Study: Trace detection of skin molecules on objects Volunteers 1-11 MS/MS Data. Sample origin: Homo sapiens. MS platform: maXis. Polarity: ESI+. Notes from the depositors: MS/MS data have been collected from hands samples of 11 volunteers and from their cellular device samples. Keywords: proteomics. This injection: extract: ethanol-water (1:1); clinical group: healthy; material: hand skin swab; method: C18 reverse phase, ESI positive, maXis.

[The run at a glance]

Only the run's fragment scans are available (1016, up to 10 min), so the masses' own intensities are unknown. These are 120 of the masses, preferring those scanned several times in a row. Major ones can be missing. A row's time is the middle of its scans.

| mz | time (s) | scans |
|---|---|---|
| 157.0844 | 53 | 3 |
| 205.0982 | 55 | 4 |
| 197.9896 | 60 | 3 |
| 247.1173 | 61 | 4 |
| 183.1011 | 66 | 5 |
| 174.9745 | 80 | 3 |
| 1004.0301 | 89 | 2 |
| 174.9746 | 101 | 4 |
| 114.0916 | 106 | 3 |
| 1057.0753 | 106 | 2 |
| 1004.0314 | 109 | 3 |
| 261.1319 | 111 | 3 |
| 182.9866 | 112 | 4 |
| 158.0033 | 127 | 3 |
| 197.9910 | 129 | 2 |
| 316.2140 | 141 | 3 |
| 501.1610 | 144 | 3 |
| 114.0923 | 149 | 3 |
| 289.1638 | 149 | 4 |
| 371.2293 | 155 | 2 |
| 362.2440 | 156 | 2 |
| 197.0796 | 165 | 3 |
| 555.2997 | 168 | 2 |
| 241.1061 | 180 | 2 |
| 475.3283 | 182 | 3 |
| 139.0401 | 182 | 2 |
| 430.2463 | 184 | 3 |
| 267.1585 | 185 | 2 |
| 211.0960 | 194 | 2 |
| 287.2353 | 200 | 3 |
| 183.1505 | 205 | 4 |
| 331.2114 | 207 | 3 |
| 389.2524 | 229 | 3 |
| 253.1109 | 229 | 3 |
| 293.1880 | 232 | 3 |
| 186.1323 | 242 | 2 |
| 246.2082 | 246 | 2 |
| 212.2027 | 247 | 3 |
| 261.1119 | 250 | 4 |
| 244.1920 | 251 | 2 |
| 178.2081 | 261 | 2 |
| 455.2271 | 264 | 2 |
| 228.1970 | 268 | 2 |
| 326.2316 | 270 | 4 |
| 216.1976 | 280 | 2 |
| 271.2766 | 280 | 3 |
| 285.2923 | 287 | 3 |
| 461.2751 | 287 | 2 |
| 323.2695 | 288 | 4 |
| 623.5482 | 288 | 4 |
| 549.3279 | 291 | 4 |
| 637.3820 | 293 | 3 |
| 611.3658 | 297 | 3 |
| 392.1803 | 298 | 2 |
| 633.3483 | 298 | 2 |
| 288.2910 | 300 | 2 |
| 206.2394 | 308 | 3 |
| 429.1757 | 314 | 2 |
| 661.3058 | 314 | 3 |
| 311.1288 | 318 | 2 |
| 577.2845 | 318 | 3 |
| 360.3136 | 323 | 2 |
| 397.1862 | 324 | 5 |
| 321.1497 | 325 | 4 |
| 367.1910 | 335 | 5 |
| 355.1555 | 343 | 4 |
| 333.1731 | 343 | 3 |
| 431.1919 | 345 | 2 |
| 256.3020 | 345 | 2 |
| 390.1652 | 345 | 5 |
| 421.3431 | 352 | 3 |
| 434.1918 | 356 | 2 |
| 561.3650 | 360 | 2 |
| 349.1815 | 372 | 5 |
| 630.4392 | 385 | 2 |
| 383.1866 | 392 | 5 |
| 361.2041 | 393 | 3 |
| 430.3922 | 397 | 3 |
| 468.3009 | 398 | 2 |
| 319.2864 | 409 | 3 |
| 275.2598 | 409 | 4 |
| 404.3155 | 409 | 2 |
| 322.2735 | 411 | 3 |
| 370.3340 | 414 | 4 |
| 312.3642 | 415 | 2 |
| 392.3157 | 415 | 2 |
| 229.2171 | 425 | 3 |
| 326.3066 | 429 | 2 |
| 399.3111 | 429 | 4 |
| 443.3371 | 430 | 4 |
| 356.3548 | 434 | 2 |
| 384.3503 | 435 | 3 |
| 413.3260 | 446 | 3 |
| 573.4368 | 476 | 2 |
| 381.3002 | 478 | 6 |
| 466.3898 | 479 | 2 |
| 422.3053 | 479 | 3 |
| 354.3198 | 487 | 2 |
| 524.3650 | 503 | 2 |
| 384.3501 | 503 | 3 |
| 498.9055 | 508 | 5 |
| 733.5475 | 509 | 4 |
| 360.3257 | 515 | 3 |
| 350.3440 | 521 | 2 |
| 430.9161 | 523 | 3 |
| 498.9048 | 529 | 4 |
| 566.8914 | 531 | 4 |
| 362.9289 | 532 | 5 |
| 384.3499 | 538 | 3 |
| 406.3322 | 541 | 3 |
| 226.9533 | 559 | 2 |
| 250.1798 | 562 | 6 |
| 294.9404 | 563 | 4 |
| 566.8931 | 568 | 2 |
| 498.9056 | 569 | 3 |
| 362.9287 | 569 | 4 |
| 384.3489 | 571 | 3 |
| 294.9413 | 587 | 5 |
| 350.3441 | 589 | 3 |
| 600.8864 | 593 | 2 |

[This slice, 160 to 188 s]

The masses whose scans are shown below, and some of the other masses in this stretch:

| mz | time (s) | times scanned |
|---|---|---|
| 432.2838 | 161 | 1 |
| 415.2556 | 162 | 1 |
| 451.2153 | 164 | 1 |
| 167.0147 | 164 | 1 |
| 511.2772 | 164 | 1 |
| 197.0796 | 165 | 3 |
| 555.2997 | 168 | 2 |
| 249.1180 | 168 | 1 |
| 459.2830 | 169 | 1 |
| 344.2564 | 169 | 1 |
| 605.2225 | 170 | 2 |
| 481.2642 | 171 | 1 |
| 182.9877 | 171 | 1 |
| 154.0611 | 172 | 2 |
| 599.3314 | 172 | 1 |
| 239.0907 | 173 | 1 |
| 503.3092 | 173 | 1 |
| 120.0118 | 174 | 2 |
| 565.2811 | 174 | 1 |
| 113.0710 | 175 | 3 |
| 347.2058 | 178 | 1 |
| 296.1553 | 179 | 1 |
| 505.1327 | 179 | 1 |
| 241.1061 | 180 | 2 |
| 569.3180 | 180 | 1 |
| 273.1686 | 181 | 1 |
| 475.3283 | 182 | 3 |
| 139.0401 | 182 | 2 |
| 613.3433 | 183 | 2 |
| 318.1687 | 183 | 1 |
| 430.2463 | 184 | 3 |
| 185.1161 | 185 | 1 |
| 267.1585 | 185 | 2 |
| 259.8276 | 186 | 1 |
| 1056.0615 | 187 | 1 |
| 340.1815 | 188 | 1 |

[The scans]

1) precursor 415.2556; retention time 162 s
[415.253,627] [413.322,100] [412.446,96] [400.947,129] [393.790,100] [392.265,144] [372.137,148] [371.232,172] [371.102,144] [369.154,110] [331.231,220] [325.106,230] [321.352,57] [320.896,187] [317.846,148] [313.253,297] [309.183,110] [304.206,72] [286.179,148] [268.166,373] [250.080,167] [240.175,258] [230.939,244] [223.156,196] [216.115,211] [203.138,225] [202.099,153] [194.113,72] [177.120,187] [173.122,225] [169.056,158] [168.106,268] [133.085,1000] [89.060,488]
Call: Composition C18H39O10+; not identified further. This scan alone may not settle the call.

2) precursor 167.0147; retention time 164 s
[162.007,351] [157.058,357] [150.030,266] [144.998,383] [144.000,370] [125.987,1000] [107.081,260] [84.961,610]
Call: Reads as manganese adduct ion (MnC6H10NO+). Confidence 0.63.

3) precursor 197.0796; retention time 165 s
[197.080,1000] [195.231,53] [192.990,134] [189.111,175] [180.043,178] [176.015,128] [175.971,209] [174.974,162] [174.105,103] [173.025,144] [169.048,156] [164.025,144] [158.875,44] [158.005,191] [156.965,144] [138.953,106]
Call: Composition C8H14NaO4+; not identified further. This ion alone may not settle the call. Some main peaks are unassigned, so the spectrum may be mixed.

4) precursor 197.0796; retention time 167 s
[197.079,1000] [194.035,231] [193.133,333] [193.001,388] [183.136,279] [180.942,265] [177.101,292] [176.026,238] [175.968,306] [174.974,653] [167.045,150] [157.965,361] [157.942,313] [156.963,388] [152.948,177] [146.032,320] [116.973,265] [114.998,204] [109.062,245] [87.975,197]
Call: Composition C8H14NaO4+; not identified further. This ion alone may not settle the call. Some main peaks are unassigned, so the spectrum may be mixed.

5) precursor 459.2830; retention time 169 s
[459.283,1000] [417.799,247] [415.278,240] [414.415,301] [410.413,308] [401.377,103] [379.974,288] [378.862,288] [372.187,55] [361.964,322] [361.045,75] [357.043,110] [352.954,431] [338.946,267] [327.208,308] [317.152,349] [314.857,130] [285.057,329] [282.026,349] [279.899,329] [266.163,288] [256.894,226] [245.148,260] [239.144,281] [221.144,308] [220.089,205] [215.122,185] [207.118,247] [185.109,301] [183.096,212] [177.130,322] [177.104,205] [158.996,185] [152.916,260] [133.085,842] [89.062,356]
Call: Ion formula probably C20H43O11+. This scan alone may not settle the call. Some main peaks are unassigned, so the spectrum may be mixed.

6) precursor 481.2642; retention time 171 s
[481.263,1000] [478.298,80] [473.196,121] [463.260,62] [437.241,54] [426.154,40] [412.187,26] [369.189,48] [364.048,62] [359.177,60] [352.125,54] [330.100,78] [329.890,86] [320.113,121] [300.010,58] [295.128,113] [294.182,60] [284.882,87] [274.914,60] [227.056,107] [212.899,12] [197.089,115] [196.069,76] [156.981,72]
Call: Ion formula probably C20H42NaO11+. This ion alone may not settle the call.

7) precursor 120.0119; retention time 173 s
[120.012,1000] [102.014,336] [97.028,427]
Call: Ion formula probably C3H6NO2S+. This scan alone may not settle the call.

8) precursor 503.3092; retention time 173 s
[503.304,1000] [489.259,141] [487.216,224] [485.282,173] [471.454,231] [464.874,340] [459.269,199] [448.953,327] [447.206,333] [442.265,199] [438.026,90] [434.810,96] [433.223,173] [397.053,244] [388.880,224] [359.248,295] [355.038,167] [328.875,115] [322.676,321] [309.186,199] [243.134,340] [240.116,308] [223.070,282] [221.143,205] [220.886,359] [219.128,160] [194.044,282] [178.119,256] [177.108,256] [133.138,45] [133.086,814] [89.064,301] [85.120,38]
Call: Composition C22H47O12+; not identified further. This scan alone may not settle the call. Some main peaks are unassigned, so the spectrum may be mixed.

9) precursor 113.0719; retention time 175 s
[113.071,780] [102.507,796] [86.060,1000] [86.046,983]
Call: Ion formula probably C5H9N2O+. This scan alone may not settle the call.

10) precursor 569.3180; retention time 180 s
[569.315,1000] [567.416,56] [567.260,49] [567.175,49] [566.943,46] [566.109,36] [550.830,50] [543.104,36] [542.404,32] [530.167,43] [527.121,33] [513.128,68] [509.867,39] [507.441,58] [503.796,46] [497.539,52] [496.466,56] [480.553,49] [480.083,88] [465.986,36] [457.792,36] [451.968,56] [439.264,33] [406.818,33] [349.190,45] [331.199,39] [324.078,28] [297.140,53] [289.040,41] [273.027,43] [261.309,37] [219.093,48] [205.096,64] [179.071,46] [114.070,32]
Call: Ion formula probably C24H50NaO13+. This ion alone may not settle the call.

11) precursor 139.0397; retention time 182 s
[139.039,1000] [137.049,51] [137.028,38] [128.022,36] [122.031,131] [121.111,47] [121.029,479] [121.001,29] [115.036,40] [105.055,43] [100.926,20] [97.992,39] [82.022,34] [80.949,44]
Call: Ion C7H7O3+, likely [M+H]+ of C7H6O3; structure open. Confidence 0.83.
Possible structures for C7H6O3 [M+H]+ (probability): Salicylic acid, O=C(O)c1ccccc1O 44%; other 56%

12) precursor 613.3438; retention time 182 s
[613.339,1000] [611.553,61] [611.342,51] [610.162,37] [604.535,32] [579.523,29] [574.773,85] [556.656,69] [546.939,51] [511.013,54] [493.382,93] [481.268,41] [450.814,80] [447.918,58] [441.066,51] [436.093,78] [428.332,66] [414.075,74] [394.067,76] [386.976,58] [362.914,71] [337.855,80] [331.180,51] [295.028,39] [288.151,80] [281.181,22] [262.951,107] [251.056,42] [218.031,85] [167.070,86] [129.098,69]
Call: Ion formula probably C26H54NaO14+. This ion alone may not settle the call.

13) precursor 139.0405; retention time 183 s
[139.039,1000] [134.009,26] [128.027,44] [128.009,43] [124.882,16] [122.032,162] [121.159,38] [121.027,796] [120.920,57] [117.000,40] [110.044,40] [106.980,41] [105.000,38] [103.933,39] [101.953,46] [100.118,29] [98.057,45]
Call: Ion C7H7O3+, likely [M+H]+ of C7H6O3; structure open. This scan alone may not settle the call. Confidence 0.81.
Possible structures for C7H6O3 [M+H]+ (probability): Salicylic acid, O=C(O)c1ccccc1O 39%; other 61%

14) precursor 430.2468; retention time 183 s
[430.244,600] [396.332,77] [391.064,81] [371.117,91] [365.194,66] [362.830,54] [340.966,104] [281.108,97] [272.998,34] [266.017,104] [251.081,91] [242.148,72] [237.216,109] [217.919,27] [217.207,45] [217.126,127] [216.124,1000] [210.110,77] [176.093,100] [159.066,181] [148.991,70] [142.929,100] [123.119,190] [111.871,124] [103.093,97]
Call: [M+H]+ of C21H35NO8, probably COC(=O)CCC(=O)OCCN1C(C)(C)CC(OC(=O)CCC(=O)OC)CC1(C)C. This scan alone may not settle the call. Confidence 0.72.
Possible structures for C21H35NO8 [M+H]+ (probability): COC(=O)CCC(=O)OCCN1C(C)(C)CC(OC(=O)CCC(=O)OC)CC1(C)C 72%; other 28%

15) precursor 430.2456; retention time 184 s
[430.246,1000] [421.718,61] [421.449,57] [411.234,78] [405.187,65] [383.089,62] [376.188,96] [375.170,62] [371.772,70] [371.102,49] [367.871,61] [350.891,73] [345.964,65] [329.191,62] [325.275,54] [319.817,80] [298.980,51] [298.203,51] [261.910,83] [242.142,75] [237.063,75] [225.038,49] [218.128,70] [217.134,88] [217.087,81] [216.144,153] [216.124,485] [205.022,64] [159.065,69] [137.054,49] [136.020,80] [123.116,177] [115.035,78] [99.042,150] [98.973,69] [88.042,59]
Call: Ion formula probably C21H36NO8+. This scan alone may not settle the call.

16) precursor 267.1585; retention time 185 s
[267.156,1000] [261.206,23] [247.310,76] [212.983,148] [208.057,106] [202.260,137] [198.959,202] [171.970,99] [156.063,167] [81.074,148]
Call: Ion formula probably C13H24NaO4+. This scan alone may not settle the call.

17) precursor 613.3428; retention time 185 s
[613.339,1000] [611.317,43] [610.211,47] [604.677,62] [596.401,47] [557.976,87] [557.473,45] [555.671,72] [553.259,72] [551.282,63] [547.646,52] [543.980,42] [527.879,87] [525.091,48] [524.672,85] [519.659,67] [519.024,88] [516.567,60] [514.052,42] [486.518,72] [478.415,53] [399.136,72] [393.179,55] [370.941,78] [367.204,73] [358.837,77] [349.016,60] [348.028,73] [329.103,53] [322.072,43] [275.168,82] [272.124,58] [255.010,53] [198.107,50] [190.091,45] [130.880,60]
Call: Ion formula probably C26H54NaO14+. This ion alone may not settle the call.

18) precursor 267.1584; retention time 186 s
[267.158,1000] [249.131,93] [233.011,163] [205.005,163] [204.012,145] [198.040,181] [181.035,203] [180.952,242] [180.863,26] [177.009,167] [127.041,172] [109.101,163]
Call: Ion formula probably C13H24NaO4+. This scan alone may not settle the call.

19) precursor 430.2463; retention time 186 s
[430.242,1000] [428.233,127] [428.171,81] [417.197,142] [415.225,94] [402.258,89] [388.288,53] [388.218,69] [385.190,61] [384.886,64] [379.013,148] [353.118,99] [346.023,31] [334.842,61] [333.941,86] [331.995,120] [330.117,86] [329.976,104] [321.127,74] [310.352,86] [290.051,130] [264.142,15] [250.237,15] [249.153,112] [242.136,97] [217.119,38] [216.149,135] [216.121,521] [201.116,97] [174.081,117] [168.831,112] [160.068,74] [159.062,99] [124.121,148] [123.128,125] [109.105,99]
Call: Ion formula probably C21H36NO8+. This scan alone may not settle the call. Some main peaks are unassigned, so the spectrum may be mixed.

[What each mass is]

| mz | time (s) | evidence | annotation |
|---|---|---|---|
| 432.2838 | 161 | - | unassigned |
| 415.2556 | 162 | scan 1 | probably C18H39O10+, in a PEG-type series, so probably a contaminant |
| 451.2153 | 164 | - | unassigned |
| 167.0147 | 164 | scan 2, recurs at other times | probably a manganese adduct ion (perhaps background, or a peak's tail) |
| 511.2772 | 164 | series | likely a PEG-type polymer or detergent, in a series 44.026 Da apart in neutral mass |
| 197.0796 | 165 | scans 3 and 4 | probably C8H14NaO4+ (the spectrum may be mixed) |
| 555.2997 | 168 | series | likely a PEG-type polymer or detergent, in a series 44.026 Da apart in neutral mass |
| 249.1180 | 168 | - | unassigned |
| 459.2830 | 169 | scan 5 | tentatively C20H43O11+ (the spectrum may be mixed), in a PEG-type series, so probably a contaminant |
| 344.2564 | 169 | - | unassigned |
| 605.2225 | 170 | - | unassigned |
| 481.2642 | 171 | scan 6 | tentatively C20H42NaO11+ |
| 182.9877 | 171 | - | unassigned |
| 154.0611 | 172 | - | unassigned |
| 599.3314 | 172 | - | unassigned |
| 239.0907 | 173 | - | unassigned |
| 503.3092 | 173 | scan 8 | probably C22H47O12+ (the spectrum may be mixed), in a PEG-type series, so probably a contaminant |
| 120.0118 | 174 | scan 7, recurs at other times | tentatively C3H6NO2S+ (perhaps background, or a peak's tail) |
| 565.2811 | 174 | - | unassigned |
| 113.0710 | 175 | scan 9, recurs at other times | tentatively C5H9N2O+ (perhaps background, or a peak's tail) |
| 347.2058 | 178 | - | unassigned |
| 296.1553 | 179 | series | likely a PEG-type polymer or detergent, in a series 44.026 Da apart in neutral mass |
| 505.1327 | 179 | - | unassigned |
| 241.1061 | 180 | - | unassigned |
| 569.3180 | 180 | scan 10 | tentatively C24H50NaO13+ |
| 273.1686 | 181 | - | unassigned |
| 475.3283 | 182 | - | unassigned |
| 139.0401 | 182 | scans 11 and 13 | probably C7H6O3 [M+H]+ |
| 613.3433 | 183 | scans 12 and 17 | tentatively C26H54NaO14+ |
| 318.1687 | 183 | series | likely a PEG-type polymer or detergent, in a series 44.026 Da apart in neutral mass |
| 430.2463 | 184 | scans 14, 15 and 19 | likely COC(=O)CCC(=O)OCCN1C(C)(C)CC(OC(=O)CCC(=O)OC)CC1(C)C, C21H35NO8 [M+H]+, usually a lab contaminant |
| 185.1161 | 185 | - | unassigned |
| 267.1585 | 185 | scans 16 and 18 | tentatively C13H24NaO4+ |
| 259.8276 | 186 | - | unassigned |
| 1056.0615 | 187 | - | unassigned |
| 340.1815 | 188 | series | likely a PEG-type polymer or detergent, in a series 44.026 Da apart in neutral mass |